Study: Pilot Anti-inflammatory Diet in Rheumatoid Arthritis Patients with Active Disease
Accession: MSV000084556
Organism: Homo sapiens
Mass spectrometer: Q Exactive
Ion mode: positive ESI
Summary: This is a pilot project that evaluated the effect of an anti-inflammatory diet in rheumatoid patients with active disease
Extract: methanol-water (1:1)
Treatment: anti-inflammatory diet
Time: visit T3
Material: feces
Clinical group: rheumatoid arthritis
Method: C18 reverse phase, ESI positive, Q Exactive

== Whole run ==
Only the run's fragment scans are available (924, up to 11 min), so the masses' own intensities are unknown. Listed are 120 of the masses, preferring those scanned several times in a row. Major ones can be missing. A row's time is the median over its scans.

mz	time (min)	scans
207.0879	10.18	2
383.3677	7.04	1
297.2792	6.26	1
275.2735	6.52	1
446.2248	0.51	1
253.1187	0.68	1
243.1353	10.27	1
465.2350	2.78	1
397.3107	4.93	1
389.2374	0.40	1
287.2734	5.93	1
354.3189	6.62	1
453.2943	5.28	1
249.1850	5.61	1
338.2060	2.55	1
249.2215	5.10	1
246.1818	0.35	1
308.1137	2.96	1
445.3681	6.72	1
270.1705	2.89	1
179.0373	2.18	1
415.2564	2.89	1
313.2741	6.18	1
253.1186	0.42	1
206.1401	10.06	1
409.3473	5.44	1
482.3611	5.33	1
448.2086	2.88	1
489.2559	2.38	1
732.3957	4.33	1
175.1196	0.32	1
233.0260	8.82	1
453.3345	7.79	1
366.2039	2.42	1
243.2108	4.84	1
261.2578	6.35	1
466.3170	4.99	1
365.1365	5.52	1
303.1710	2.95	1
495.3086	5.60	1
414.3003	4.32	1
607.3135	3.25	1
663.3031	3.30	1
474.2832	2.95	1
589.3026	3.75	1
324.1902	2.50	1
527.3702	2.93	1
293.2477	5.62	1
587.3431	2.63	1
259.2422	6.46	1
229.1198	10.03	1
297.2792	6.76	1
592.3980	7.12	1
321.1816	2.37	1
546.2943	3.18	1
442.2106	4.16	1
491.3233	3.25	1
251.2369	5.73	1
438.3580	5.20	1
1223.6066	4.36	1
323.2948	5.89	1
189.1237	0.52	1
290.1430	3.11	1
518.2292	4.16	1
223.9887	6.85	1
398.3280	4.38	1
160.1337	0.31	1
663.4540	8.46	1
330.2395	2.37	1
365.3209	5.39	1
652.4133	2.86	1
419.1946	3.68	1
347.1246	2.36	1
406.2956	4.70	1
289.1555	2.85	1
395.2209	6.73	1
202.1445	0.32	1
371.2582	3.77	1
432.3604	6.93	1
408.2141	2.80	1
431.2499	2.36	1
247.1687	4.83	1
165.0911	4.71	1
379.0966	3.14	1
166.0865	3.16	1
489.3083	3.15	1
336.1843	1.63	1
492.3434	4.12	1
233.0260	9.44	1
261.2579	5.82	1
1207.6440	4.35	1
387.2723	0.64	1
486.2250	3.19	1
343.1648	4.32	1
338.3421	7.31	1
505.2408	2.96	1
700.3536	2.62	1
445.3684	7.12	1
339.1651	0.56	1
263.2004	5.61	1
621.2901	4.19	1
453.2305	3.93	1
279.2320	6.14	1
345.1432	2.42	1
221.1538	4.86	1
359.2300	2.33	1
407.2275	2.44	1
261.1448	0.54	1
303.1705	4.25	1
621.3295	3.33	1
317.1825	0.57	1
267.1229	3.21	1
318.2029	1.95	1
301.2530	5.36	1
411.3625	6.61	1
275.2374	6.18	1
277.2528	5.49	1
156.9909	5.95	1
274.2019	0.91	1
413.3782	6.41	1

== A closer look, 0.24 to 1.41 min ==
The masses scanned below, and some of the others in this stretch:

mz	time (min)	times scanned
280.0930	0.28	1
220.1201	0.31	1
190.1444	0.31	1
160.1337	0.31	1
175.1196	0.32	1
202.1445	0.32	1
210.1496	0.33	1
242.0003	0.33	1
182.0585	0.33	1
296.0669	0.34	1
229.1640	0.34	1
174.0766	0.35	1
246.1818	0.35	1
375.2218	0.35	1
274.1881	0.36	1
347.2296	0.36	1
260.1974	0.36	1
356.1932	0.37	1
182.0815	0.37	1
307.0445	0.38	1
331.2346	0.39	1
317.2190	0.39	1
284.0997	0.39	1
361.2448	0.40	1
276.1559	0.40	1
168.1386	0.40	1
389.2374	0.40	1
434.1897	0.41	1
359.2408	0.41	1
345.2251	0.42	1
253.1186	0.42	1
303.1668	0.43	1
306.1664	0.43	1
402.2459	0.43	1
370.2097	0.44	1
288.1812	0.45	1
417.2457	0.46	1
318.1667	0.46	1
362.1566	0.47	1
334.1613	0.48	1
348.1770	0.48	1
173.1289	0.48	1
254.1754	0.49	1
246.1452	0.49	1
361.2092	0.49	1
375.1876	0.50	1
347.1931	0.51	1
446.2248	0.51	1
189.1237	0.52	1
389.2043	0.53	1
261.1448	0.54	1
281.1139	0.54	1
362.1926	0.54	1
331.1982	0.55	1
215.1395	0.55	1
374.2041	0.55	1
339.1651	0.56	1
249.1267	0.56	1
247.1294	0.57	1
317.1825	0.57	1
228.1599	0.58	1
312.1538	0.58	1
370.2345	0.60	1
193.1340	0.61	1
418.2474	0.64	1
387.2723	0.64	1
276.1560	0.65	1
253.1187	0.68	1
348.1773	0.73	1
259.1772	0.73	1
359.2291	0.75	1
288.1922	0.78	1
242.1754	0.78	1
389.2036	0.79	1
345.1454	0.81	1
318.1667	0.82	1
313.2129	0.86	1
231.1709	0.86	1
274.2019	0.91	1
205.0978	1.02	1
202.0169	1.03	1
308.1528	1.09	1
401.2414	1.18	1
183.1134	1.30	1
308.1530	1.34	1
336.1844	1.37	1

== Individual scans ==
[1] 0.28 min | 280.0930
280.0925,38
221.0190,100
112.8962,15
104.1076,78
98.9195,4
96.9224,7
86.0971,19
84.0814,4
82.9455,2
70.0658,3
Best structure, with high confidence: Glycero-3-phosphocholine, C[N+](C)(C)CCOP(=O)([O-])OCC(O)CO (C8H20NO6P, [M+Na]+). (p = 0.96). Class: Glycerophospholipids.
Peaks: m/z 280.0925 precursor | m/z 221.0190 C5H11NaO6P+ (*CCOP(=O)([O-])OCC(O)CO) | m/z 104.1076 C5H14NO+ choline | m/z 86.0971 C5H12N+
Candidates for C8H20NO6P [M+Na]+, with the chance of each: Glycero-3-phosphocholine, C[N+](C)(C)CCOP(=O)([O-])OCC(O)CO, p=96% | none of these, p=4%

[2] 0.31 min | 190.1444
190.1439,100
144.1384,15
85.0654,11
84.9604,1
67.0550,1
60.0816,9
The ion is C9H20NO3+. (p = 1.00).
Peaks: m/z 190.1439 precursor | m/z 144.1384 C8H18NO+ (CH2O2 lost) | m/z 85.0654 C5H9O+ | m/z 67.0550 C5H7+ | m/z 60.0816 C3H10N+

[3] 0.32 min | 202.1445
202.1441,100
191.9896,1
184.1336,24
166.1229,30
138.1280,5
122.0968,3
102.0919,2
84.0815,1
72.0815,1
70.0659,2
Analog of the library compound (CC(O)CNCCCCCC(=O)O); mass difference +12.0000, +C. (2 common, 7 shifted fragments) Ion C10H20NO3+, neutral C10H19NO3. The scaffold is a hypothesis.
Peaks: m/z 202.1441 precursor | m/z 184.1336 C10H18NO2+ (H2O lost) | m/z 166.1229 C10H16NO+ (2 H2O lost) | m/z 138.1280 C9H16N+ (CH2O2 + H2O lost) | m/z 84.0815 C5H10N+ | m/z 70.0659 C4H8N+

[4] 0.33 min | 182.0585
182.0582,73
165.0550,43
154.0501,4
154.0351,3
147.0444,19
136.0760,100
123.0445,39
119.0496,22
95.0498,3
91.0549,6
Low-mass fragments fit 123.0445 C7H7O2+, 91.0549 C7H7+.

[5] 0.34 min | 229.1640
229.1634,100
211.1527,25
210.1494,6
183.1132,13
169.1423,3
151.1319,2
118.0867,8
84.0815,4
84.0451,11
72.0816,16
Precursor loses C2H4O2 to 169.1423. Low-mass fragments fit 118.0867 C5H12NO2+, 72.0816 C4H10N+.

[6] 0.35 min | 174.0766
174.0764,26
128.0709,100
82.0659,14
Likely formula C7H11NO4 ([M+H]+, ion C7H12NO4+). (p = 0.85). Class: Carboxylic acids and derivatives.
Peaks: m/z 174.0764 precursor | m/z 128.0709 C6H10NO2+ (CH2O2 lost) | m/z 82.0659 C5H8N+ (C2H4O4 lost)

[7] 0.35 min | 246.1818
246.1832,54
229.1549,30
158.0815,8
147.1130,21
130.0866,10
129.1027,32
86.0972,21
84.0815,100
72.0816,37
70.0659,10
Likely formula C11H23N3O3 ([M+H]+, ion C11H24N3O3+). (p = 0.96). Class: Carboxylic acids and derivatives.
Peaks: m/z 246.1832 precursor | m/z 229.1549 C11H21N2O3+ (NH3 lost) | m/z 158.0815 C7H12NO3+ (C4H12N2 lost) | m/z 147.1130 C6H15N2O2+ (C5H9NO lost) | m/z 130.0866 C6H12NO2+ | m/z 129.1027 C6H13N2O+ | m/z 86.0972 C5H12N+ | m/z 84.0815 C5H10N+ | m/z 72.0816 C4H10N+ | m/z 70.0659 C4H8N+
Candidates for C11H23N3O3 [M+H]+, with the chance of each: N8-succinylspermidine, NCCCNCCCCNC(=O)CCC(=O)O, p=45% | none of these, p=55%

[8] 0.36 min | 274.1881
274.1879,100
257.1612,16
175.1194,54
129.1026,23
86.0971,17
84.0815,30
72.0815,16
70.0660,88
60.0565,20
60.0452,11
Likely formula C11H23N5O3 ([M+H]+, ion C11H24N5O3+). (p = 0.95). Class: Carboxylic acids and derivatives.
Peaks: m/z 274.1879 precursor | m/z 257.1612 C11H21N4O3+ (NH3 lost) | m/z 175.1194 C6H15N4O2+ (C5H9NO lost) | m/z 129.1026 C6H13N2O+ | m/z 86.0971 C5H12N+ | m/z 84.0815 C5H10N+ | m/z 72.0815 C4H10N+ | m/z 70.0660 C4H8N+ | m/z 60.0452 C2H6NO+
Candidates for C11H23N5O3 [M+H]+, with the chance of each: Arg-Val, CC(C)C(NC(=O)C(N)CCCNC(=N)N)C(=O)O, p=6% | Valylarginine, CC(C)C(N)C(=O)NC(CCCNC(=N)N)C(=O)O, p=4% | none of these, p=90%

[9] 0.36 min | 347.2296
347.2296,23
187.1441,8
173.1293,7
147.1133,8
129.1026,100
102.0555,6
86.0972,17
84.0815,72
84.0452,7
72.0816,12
Likely formula C15H30N4O5 ([M+H]+, ion C15H31N4O5+). (p = 0.93). Class: Polypeptides.
Peaks: m/z 347.2296 precursor | m/z 187.1441 C9H19N2O2+ | m/z 173.1293 C8H17N2O2+ | m/z 147.1133 C6H15N2O2+ | m/z 129.1026 C6H13N2O+ | m/z 102.0555 C4H8NO2+ | m/z 86.0972 C5H12N+ | m/z 84.0815 C5H10N+ | m/z 84.0452 C4H6NO+ | m/z 72.0816 C4H10N+
Candidates for C15H30N4O5 [M+H]+, with the chance of each: threonylvalyllysine, CC(C)C(NC(=O)C(N)C(C)O)C(=O)NC(CCCCN)C(=O)O, p=49% | none of these, p=51%

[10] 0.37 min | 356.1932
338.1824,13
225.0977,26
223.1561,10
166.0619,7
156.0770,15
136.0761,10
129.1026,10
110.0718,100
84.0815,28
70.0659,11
[M+H]+ of C15H25N5O5; a weak lead is CCC(C)C(NC(=O)C(CO)NC(=O)C(N)Cc1cnc[nH]1)C(=O)O or something close to it. (p = 0.51).
Peaks: m/z 338.1824 C15H24N5O4+ (H2O lost) | m/z 223.1561 C11H19N4O+ | m/z 166.0619 C7H8N3O2+ | m/z 156.0770 C6H10N3O2+ | m/z 136.0761 C8H10NO+ | m/z 129.1026 C6H13N2O+ | m/z 110.0718 C5H8N3+ | m/z 84.0815 C5H10N+ | m/z 70.0659 C4H8N+

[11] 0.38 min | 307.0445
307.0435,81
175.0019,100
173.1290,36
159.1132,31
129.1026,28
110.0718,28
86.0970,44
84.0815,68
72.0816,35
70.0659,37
Precursor loses C5H8O4 to 175.0019. Low-mass fragments fit 110.0718 C5H8N3+, 86.0970 C5H12N+, 84.0815 C5H10N+, 72.0816 C4H10N+, 70.0659 C4H8N+. Possible markers: 110.0718 (histidine immonium), 86.0970 (leucine or isoleucine immonium), 84.0815 (lysine or pipecolate immonium).

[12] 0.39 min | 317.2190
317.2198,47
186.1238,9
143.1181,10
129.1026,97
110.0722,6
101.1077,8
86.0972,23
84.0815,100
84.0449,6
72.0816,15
Likely formula C14H28N4O4 ([M+H]+, ion C14H29N4O4+). (p = 0.97). Class: Polypeptides.
Peaks: m/z 317.2198 precursor | m/z 186.1238 C8H16N3O2+ | m/z 143.1181 C7H15N2O+ | m/z 129.1026 C6H13N2O+ | m/z 110.0722 C5H8N3+ | m/z 101.1077 C5H13N2+ | m/z 86.0972 C5H12N+ | m/z 84.0815 C5H10N+ | m/z 84.0449 C4H6NO+ | m/z 72.0816 C4H10N+
Candidates for C14H28N4O4 [M+H]+, with the chance of each: leucylglycyllysine, CC(C)CC(N)C(=O)NCC(=O)NC(CCCCN)C(=O)O, p=15% | isoleucylglycyllysine, CCC(C)C(N)C(=O)NCC(=O)NC(CCCCN)C(=O)O, p=6% | none of these, p=79%

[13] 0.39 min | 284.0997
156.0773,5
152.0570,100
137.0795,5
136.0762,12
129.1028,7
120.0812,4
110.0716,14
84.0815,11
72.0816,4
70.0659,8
Tentatively Guanosine, Nc1nc2c(ncn2C2OC(CO)C(O)C2O)c(=O)[nH]1 (C10H13N5O5, [M+H]+). (p = 0.64). Class: Purine nucleosides.
Peaks: m/z 156.0773 C6H10N3O2+ | m/z 152.0570 C5H6N5O+ | m/z 136.0762 C8H10NO+ | m/z 110.0716 C5H8N3+ | m/z 84.0815 C5H10N+ | m/z 72.0816 C4H10N+ | m/z 70.0659 C4H8N+
Candidates for C10H13N5O5 [M+H]+, with the chance of each: Guanosine, Nc1nc2c(ncn2C2OC(CO)C(O)C2O)c(=O)[nH]1, p=64% | none of these, p=36%

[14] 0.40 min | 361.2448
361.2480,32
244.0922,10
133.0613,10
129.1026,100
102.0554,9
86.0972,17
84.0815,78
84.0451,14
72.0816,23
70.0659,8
Likely formula C16H32N4O5 ([M+H]+, ion C16H33N4O5+). (p = 0.97). Class: Polypeptides.
Peaks: m/z 361.2480 precursor | m/z 133.0613 C4H9N2O3+ | m/z 129.1026 C6H13N2O+ | m/z 102.0554 C4H8NO2+ | m/z 86.0972 C5H12N+ | m/z 84.0815 C5H10N+ | m/z 84.0451 C4H6NO+ | m/z 72.0816 C4H10N+ | m/z 70.0659 C4H8N+

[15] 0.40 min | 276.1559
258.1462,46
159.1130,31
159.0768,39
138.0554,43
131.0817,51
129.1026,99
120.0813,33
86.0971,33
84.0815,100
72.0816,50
Likely formula C11H21N3O5 ([M+H]+, ion C11H22N3O5+). (p = 0.95). Class: Carboxylic acids and derivatives.
Peaks: m/z 258.1462 C11H20N3O4+ (H2O lost) | m/z 159.1130 C7H15N2O2+ | m/z 159.0768 C6H11N2O3+ | m/z 138.0554 C7H8NO2+ | m/z 131.0817 C5H11N2O2+ | m/z 129.1026 C6H13N2O+ | m/z 120.0813 C8H10N+ | m/z 86.0971 C5H12N+ | m/z 84.0815 C5H10N+ | m/z 72.0816 C4H10N+

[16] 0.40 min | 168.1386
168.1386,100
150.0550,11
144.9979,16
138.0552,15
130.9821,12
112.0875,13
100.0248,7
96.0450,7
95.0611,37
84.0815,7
Best ion formula, uncertain: C10H18NO+.

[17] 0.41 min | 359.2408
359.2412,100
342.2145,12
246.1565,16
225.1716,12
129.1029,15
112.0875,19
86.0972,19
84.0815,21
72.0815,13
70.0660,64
Likely formula C15H30N6O4 ([M+H]+, ion C15H31N6O4+). (p = 0.96). Class: Polypeptides.
Peaks: m/z 359.2412 precursor | m/z 342.2145 C15H28N5O4+ (NH3 lost) | m/z 246.1565 C9H20N5O3+ | m/z 225.1716 C11H21N4O+ | m/z 129.1029 C6H13N2O+ | m/z 112.0875 C5H10N3+ | m/z 86.0972 C5H12N+ | m/z 84.0815 C5H10N+ | m/z 72.0815 C4H10N+ | m/z 70.0660 C4H8N+
Candidates for C15H30N6O4 [M+H]+, with the chance of each: Arg-Leu-Ala, CC(C)CC(NC(=O)C(N)CCCN=C(N)N)C(=O)NC(C)C(=O)O, p=16% | Arg-Ile-Ala, CCC(C)C(NC(=O)C(N)CCCN=C(N)N)C(=O)NC(C)C(=O)O, p=9% | none of these, p=75%

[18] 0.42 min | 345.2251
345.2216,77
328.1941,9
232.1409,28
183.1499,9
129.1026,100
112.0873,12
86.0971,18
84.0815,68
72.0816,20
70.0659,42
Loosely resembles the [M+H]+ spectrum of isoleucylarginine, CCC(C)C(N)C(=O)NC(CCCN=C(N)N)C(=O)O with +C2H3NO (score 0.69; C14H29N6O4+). Ranked ion formulas (unconfirmed): C14H29N6O4+, score 0.65. If right, neutral C14H28N6O4, [M+H]+. If C14H29N6O4+: fragments: 232.1409 C8H18N5O3+, 183.1499 C10H19N2O+, 129.1026 C6H13N2O+, 112.0873 C5H10N3+, 86.0971 C5H12N+, 84.0815 C5H10N+, 72.0816 C4H10N+, 70.0659 C4H8N+.

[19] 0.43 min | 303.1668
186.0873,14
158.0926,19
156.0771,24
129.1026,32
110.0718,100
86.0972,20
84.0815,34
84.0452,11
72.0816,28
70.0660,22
Likely formula C12H22N4O5 ([M+H]+, ion C12H23N4O5+). (p = 0.71).
Peaks: m/z 186.0873 C7H12N3O3+ | m/z 158.0926 C6H12N3O2+ | m/z 156.0771 C6H10N3O2+ | m/z 129.1026 C6H13N2O+ | m/z 110.0718 C5H8N3+ | m/z 86.0972 C5H12N+ | m/z 84.0815 C5H10N+ | m/z 84.0452 C4H6NO+ | m/z 72.0816 C4H10N+ | m/z 70.0660 C4H8N+
Candidates for C12H22N4O5 [M+H]+, with the chance of each: Val-Ala-Asn, CC(NC(=O)C(N)C(C)C)C(=O)NC(CC(N)=O)C(=O)O, p=23% | none of these, p=77%

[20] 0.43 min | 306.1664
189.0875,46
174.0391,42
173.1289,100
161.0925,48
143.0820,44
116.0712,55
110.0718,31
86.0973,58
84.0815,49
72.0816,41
[M+H]+ of C12H23N3O6; a weak lead is Ser-Thr-Val, CC(C)C(NC(=O)C(NC(=O)C(N)CO)C(C)O)C(=O)O or something close to it. (p = 0.52).
Peaks: m/z 189.0875 C7H13N2O4+ | m/z 173.1289 C8H17N2O2+ | m/z 161.0925 C6H13N2O3+ | m/z 143.0820 C6H11N2O2+ | m/z 116.0712 C5H10NO2+ | m/z 110.0718 C5H8N3+ | m/z 86.0973 C5H12N+ | m/z 84.0815 C5H10N+ | m/z 72.0816 C4H10N+
Candidates for C12H23N3O6 [M+H]+, with the chance of each: Ser-Thr-Val, CC(C)C(NC(=O)C(NC(=O)C(N)CO)C(C)O)C(=O)O, p=36% | none of these, p=64%

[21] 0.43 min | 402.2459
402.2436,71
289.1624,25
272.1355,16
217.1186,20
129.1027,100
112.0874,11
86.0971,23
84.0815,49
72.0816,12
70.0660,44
Low-mass fragments fit 129.1027 C6H13N2O+, 112.0874 C5H10N3+, 86.0971 C5H12N+, 84.0815 C5H10N+, 72.0816 C4H10N+, 70.0660 C4H8N+. Possible markers: 86.0971 (leucine or isoleucine immonium), 84.0815 (lysine or pipecolate immonium), 70.0660 (proline immonium).

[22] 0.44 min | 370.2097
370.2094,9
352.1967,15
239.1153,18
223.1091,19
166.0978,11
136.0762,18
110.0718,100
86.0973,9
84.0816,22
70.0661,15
[M+H]+ of C16H27N5O5; a weak lead is CCC(C)C(NC(=O)C(N)Cc1cnc[nH]1)C(=O)NC(C(=O)O)C(C)O or something close to it. (p = 0.51). Class: Polypeptides.
Peaks: m/z 370.2094 precursor | m/z 239.1153 C10H15N4O3+ | m/z 223.1091 C11H15N2O3+ | m/z 166.0978 C8H12N3O+ | m/z 136.0762 C8H10NO+ | m/z 110.0718 C5H8N3+ | m/z 86.0973 C5H12N+ | m/z 84.0816 C5H10N+ | m/z 70.0661 C4H8N+

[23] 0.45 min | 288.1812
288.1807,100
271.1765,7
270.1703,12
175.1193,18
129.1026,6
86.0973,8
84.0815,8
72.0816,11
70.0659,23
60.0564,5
Precursor loses H2O to 270.1703. Low-mass fragments fit 129.1026 C6H13N2O+, 86.0973 C5H12N+, 84.0815 C5H10N+, 72.0816 C4H10N+, 70.0659 C4H8N+. Possible markers: 86.0973 (leucine or isoleucine immonium), 84.0815 (lysine or pipecolate immonium), 70.0659 (proline immonium).

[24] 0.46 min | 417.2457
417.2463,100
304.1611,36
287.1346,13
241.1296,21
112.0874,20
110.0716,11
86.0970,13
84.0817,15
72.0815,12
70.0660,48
[M+H]+ of C17H32N6O6; a weak lead is Arg-Glu-Ile, CCC(C)C(NC(=O)C(CCC(=O)O)NC(=O)C(N)CCCN=C(N)N)C(=O)O or something close to it. (p = 0.52). Class: Polypeptides.
Peaks: m/z 417.2463 precursor | m/z 241.1296 C10H17N4O3+ | m/z 112.0874 C5H10N3+ | m/z 110.0716 C5H8N3+ | m/z 86.0970 C5H12N+ | m/z 84.0817 C5H10N+ | m/z 72.0815 C4H10N+ | m/z 70.0660 C4H8N+
Candidates for C17H32N6O6 [M+H]+, with the chance of each: Arg-Glu-Ile, CCC(C)C(NC(=O)C(CCC(=O)O)NC(=O)C(N)CCCN=C(N)N)C(=O)O, p=17% | Arg-Glu-Leu, CC(C)CC(NC(=O)C(CCC(=O)O)NC(=O)C(N)CCCN=C(N)N)C(=O)O, p=11% | none of these, p=72%

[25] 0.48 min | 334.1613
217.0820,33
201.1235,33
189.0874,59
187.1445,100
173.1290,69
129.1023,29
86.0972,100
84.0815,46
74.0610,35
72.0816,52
Likely formula C13H23N3O7 ([M+H]+, ion C13H24N3O7+). (p = 0.97).
Peaks: m/z 217.0820 C8H13N2O5+ | m/z 201.1235 C9H17N2O3+ | m/z 189.0874 C7H13N2O4+ | m/z 187.1445 C9H19N2O2+ | m/z 173.1290 C8H17N2O2+ | m/z 129.1023 C6H13N2O+ | m/z 86.0972 C5H12N+ | m/z 84.0815 C5H10N+ | m/z 74.0610 C3H8NO+ | m/z 72.0816 C4H10N+

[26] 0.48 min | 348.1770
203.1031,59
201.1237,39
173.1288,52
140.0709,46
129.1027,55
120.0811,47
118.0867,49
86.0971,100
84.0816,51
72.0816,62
Likely formula C14H25N3O7 ([M+H]+, ion C14H26N3O7+). (p = 0.97). Class: Polypeptides.
Peaks: m/z 203.1031 C8H15N2O4+ | m/z 201.1237 C9H17N2O3+ | m/z 173.1288 C8H17N2O2+ | m/z 140.0709 C7H10NO2+ | m/z 129.1027 C6H13N2O+ | m/z 120.0811 C8H10N+ | m/z 118.0867 C5H12NO2+ | m/z 86.0971 C5H12N+ | m/z 84.0816 C5H10N+ | m/z 72.0816 C4H10N+
Candidates for C14H25N3O7 [M+H]+, with the chance of each: Leu-Ser-Glu, CC(C)CC(N)C(=O)NC(CO)C(=O)NC(CCC(=O)O)C(=O)O, p=14% | none of these, p=86%

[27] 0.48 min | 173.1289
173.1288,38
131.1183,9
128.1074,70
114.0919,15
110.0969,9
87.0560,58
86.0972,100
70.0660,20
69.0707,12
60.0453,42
The ion is C8H17N2O2+. (p = 1.00). Class: Carboxylic acids and derivatives.
Peaks: m/z 173.1288 precursor | m/z 131.1183 C6H15N2O+ (C2H2O lost) | m/z 128.1074 C7H14NO+ (CH3NO lost) | m/z 114.0919 C6H12NO+ (C2H5NO lost) | m/z 110.0969 C7H12N+ (CH5NO2 lost) | m/z 87.0560 C3H7N2O+ (C5H10O lost) | m/z 86.0972 C5H12N+ (C3H5NO2 lost) | m/z 70.0660 C4H8N+ | m/z 69.0707 C5H9+ | m/z 60.0453 C2H6NO+

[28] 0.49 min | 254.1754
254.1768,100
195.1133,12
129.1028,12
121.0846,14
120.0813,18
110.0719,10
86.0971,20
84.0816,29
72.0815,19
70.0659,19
The ion is C14H24NO3+. (p = 0.92).
Peaks: m/z 254.1768 precursor | m/z 120.0813 C8H10N+ | m/z 86.0971 C5H12N+ | m/z 84.0816 C5H10N+ | m/z 72.0815 C4H10N+ | m/z 70.0659 C4H8N+

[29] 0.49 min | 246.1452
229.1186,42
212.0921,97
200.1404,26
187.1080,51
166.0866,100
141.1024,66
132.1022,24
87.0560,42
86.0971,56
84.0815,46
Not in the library, but it fragments like aspartylleucine (CC(C)CC(NC(=O)C(N)CC(=O)O)C(=O)O) offset by -0.9840 = +HN -O. 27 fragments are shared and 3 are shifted. Formula C10H19N3O4, [M+H]+. The scaffold is a hypothesis.
Peaks: m/z 229.1186 C10H17N2O4+ (NH3 lost) | m/z 200.1404 C9H18N3O2+ (CH2O2 lost) | m/z 187.1080 C8H15N2O3+ (C2H5NO lost) | m/z 166.0866 C9H12NO2+ | m/z 141.1024 C7H13N2O+ | m/z 132.1022 C6H14NO2+ | m/z 87.0560 C3H7N2O+ | m/z 86.0971 C5H12N+ | m/z 84.0815 C5H10N+

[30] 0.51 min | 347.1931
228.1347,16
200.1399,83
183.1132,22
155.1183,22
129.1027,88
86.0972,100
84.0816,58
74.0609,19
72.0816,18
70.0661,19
Likely formula C14H26N4O6 ([M+H]+, ion C14H27N4O6+). (p = 0.95). Class: Polypeptides.
Peaks: m/z 228.1347 C10H18N3O3+ | m/z 200.1399 C9H18N3O2+ | m/z 183.1132 C9H15N2O2+ | m/z 155.1183 C8H15N2O+ | m/z 129.1027 C6H13N2O+ | m/z 86.0972 C5H12N+ | m/z 84.0816 C5H10N+ | m/z 74.0609 C3H8NO+ | m/z 72.0816 C4H10N+ | m/z 70.0661 C4H8N+

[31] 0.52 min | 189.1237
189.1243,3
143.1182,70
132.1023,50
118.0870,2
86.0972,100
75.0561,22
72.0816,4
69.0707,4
Likely formula C8H16N2O3 ([M+H]+, ion C8H17N2O3+). (p = 0.97). Class: Carboxylic acids and derivatives.
Peaks: m/z 189.1243 precursor | m/z 143.1182 C7H15N2O+ (CH2O2 lost) | m/z 132.1023 C6H14NO2+ (C2H3NO lost) | m/z 86.0972 C5H12N+ | m/z 75.0561 C2H7N2O+ | m/z 72.0816 C4H10N+ | m/z 69.0707 C5H9+
Candidates for C8H16N2O3 [M+H]+, with the chance of each: Gly-Ile, CCC(C)C(NC(=O)CN)C(=O)O, p=15% | Gly-Leu, CC(C)CC(NC(=O)CN)C(=O)O, p=12% | none of these, p=73%

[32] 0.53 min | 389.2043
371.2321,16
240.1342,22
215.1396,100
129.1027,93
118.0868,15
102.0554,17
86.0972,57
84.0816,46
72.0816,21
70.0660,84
Likely formula C16H28N4O7 ([M+H]+, ion C16H29N4O7+). (p = 0.95).
Peaks: m/z 240.1342 C11H18N3O3+ | m/z 215.1396 C10H19N2O3+ | m/z 129.1027 C6H13N2O+ | m/z 118.0868 C5H12NO2+ | m/z 102.0554 C4H8NO2+ | m/z 86.0972 C5H12N+ | m/z 84.0816 C5H10N+ | m/z 72.0816 C4H10N+ | m/z 70.0660 C4H8N+

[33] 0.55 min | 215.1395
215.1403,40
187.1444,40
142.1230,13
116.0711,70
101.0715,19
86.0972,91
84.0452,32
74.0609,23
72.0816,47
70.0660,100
The ion is C10H19N2O3+. (p = 0.97). Class: Carboxylic acids and derivatives. A better scan would help confirm this.
Peaks: m/z 215.1403 precursor | m/z 187.1444 C9H19N2O2+ (CO lost) | m/z 142.1230 C8H16NO+ (C2H3NO2 lost) | m/z 116.0711 C5H10NO2+ (C5H9NO lost) | m/z 101.0715 C4H9N2O+ | m/z 86.0972 C5H12N+ | m/z 84.0452 C4H6NO+ | m/z 74.0609 C3H8NO+ | m/z 72.0816 C4H10N+ | m/z 70.0660 C4H8N+

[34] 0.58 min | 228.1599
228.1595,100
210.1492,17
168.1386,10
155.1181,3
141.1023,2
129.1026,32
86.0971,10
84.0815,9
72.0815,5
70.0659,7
The ion is C12H22NO3+. (p = 0.99).
Peaks: m/z 228.1595 precursor | m/z 210.1492 C12H20NO2+ (H2O lost) | m/z 168.1386 C10H18NO+ (C2H4O2 lost) | m/z 86.0971 C5H12N+ | m/z 84.0815 C5H10N+ | m/z 72.0815 C4H10N+ | m/z 70.0659 C4H8N+

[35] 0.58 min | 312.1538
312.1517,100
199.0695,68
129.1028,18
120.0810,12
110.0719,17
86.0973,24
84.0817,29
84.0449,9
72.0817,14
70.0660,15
Low-mass fragments fit 129.1028 C6H13N2O+, 120.0810 C8H10N+, 110.0719 C5H8N3+, 86.0973 C5H12N+, 84.0817 C5H10N+, 84.0449 C4H6NO+, 72.0817 C4H10N+, 70.0660 C4H8N+. Possible markers: 120.0810 (phenylalanine immonium), 110.0719 (histidine immonium), 86.0973 (leucine or isoleucine immonium).

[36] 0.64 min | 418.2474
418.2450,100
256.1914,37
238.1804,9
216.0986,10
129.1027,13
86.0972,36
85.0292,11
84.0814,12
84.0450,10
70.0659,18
Low-mass fragments fit 129.1027 C6H13N2O+, 86.0972 C5H12N+, 85.0292 C4H5O2+, 84.0814 C5H10N+, 84.0450 C4H6NO+, 70.0659 C4H8N+. Possible markers: 86.0972 (leucine or isoleucine immonium), 84.0814 (lysine or pipecolate immonium), 84.0450 (glutamate or glutamine fragment).

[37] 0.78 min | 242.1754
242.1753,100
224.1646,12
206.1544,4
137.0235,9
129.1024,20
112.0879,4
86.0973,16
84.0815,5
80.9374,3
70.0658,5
Best ion formula, uncertain: C13H24NO3+. (p = 0.73).
Peaks: m/z 242.1753 precursor | m/z 224.1646 C13H22NO2+ (H2O lost) | m/z 206.1544 C13H20NO+ (2 H2O lost) | m/z 86.0973 C5H12N+ | m/z 84.0815 C5H10N+ | m/z 70.0658 C4H8N+

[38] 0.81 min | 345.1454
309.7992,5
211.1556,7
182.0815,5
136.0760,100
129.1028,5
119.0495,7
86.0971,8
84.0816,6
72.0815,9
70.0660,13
Likely Tyr-Tyr, NC(Cc1ccc(O)cc1)C(=O)NC(Cc1ccc(O)cc1)C(=O)O or a close isomer (C18H20N2O5, [M+H]+). (p = 0.89). Class: Carboxylic acids and derivatives.
Peaks: m/z 182.0815 C9H12NO3+ | m/z 136.0760 C8H10NO+ | m/z 129.1028 C6H13N2O+ | m/z 119.0495 C8H7O+ | m/z 86.0971 C5H12N+ | m/z 84.0816 C5H10N+ | m/z 72.0815 C4H10N+ | m/z 70.0660 C4H8N+

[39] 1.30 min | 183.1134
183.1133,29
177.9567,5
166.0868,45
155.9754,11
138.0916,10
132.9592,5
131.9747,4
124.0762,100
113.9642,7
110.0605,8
Best ion formula, uncertain: C9H15N2O2+. (p = 0.68).
Peaks: m/z 183.1133 precursor | m/z 166.0868 C9H12NO2+ (NH3 lost) | m/z 138.0916 C8H12NO+ (CH3NO lost) | m/z 124.0762 C7H10NO+ (C2H5NO lost) | m/z 110.0605 C6H8NO+ (C3H7NO lost)

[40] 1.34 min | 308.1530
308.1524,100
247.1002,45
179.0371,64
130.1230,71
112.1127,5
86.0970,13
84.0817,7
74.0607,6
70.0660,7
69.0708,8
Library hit: Cletoquine; C16H22ClN3O; [M+H]+; CC(CCCNCCO)Nc1ccnc2cc(Cl)ccc12. Stereochemistry is not determined.
Peaks: m/z 308.1524 precursor | m/z 247.1002 C14H16ClN2+ (*CCCC(C)Nc1ccnc2cc(Cl)ccc12) | m/z 179.0371 C9H8ClN2+ (*Nc1ccnc2cc(Cl)ccc12) | m/z 130.1230 C7H16NO+ (*C(C)CCCNCCO) | m/z 112.1127 C7H14N+ | m/z 84.0817 C5H10N+ | m/z 74.0607 C3H8NO+ | m/z 69.0708 C5H9+

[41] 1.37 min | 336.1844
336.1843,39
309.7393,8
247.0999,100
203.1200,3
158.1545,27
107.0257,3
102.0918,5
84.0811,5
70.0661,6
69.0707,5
C18H26ClN3O, seen as [M+H]+. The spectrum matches Hydroxychloroquine, CCN(CCO)CCCC(C)Nc1ccnc2cc(Cl)ccc12 (MSI level 2). (Quinolines and derivatives).
Peaks: m/z 336.1843 precursor | m/z 247.0999 C14H16ClN2+ (*CCCC(C)Nc1ccnc2cc(Cl)ccc12) | m/z 158.1545 C9H20NO+ (*C(C)CCCN(CC)CCO) | m/z 102.0918 C5H12NO+ (*CN(CC)CCO) | m/z 84.0811 C5H10N+ | m/z 69.0707 C5H9+

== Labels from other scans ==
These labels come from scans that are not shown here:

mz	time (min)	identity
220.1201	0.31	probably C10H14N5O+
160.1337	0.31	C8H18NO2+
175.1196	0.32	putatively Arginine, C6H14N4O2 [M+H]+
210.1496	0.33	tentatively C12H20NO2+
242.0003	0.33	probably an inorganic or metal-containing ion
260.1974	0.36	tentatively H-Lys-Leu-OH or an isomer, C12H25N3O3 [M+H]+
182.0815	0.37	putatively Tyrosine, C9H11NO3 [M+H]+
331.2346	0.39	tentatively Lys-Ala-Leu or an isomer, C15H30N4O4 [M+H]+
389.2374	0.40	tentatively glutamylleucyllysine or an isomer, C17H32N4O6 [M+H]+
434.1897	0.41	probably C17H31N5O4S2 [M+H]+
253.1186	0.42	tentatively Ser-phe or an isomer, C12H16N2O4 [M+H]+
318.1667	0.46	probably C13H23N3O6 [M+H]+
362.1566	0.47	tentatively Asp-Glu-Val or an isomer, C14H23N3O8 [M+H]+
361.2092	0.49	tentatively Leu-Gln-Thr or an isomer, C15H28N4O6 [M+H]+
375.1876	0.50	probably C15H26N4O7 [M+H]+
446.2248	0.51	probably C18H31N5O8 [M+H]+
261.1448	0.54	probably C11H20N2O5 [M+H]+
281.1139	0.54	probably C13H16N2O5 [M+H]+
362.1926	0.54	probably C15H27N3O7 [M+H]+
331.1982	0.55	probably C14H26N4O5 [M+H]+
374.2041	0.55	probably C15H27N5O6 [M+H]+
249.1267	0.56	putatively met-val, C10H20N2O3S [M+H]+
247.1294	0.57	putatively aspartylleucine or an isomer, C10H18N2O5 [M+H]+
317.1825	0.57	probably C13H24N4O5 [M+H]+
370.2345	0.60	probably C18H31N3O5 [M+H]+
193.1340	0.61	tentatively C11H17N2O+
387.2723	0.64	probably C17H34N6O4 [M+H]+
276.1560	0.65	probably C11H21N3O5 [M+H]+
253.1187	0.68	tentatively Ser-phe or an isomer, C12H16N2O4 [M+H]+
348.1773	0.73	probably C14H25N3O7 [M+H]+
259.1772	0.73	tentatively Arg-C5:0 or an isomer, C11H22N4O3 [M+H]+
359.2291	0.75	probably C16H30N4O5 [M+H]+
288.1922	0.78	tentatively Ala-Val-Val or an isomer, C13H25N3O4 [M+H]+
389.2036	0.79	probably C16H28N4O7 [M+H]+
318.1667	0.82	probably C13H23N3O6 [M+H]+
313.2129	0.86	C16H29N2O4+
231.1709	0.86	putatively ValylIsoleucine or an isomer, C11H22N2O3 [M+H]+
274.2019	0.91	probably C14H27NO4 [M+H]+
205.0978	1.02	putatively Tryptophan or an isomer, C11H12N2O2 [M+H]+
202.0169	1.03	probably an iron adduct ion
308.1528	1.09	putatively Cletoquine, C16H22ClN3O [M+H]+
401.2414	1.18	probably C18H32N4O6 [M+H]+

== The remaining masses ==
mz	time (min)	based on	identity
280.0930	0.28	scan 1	Glycero-3-phosphocholine, C8H20NO6P [M+Na]+
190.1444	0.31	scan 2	C9H20NO3+
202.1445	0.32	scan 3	C10H20NO3+
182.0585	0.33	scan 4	no label
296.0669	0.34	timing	probably [M+K]+ of the molecule that gives 280.0930 (Glycero-3-phosphocholine)
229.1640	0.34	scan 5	no label
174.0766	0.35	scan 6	probably C7H11NO4 [M+H]+
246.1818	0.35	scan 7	probably C11H23N3O3 [M+H]+
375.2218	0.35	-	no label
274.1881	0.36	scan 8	probably C11H23N5O3 [M+H]+
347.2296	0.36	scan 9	probably C15H30N4O5 [M+H]+
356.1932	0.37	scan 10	tentatively CCC(C)C(NC(=O)C(CO)NC(=O)C(N)Cc1cnc[nH]1)C(=O)O or an isomer, C15H25N5O5 [M+H]+
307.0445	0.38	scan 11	no label
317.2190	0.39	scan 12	probably C14H28N4O4 [M+H]+
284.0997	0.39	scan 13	tentatively Guanosine, C10H13N5O5 [M+H]+
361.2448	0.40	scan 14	probably C16H32N4O5 [M+H]+
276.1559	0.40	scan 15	probably C11H21N3O5 [M+H]+
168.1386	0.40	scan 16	tentatively C10H18NO+
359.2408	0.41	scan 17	probably C15H30N6O4 [M+H]+
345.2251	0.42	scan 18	no label
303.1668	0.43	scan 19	probably C12H22N4O5 [M+H]+
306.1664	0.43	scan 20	tentatively Ser-Thr-Val or an isomer, C12H23N3O6 [M+H]+
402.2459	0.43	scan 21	no label
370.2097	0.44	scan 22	tentatively CCC(C)C(NC(=O)C(N)Cc1cnc[nH]1)C(=O)NC(C(=O)O)C(C)O or an isomer, C16H27N5O5 [M+H]+
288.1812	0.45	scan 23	no label
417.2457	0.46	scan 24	tentatively Arg-Glu-Ile or an isomer, C17H32N6O6 [M+H]+
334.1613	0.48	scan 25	probably C13H23N3O7 [M+H]+
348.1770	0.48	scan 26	probably C14H25N3O7 [M+H]+
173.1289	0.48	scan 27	C8H17N2O2+
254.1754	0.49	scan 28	C14H24NO3+
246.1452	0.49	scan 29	probably C10H19N3O4 [M+H]+
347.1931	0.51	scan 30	probably C14H26N4O6 [M+H]+
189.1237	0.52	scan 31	probably C8H16N2O3 [M+H]+
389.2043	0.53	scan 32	probably C16H28N4O7 [M+H]+
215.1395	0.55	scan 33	probably C10H19N2O3+
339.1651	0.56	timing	probably [M+Na]+ of the molecule that gives 317.1825 (C13H24N4O5)
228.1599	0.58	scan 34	C12H22NO3+
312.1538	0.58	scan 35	no label
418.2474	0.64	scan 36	no label
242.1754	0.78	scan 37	tentatively C13H24NO3+
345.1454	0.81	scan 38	likely Tyr-Tyr or an isomer, C18H20N2O5 [M+H]+
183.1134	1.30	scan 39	tentatively C9H15N2O2+
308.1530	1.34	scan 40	putatively Cletoquine, C16H22ClN3O [M+H]+
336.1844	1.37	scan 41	putatively Hydroxychloroquine, C18H26ClN3O [M+H]+

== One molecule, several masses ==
- At 0.28 min, 2 masses probably come from one molecule, Glycero-3-phosphocholine (C8H20NO6P): 280.0930 [M+Na]+ and 296.0669 [M+K]+.
- At 0.57 min, 2 masses probably come from one molecule, C13H24N4O5: 317.1825 [M+H]+ and 339.1651 [M+Na]+.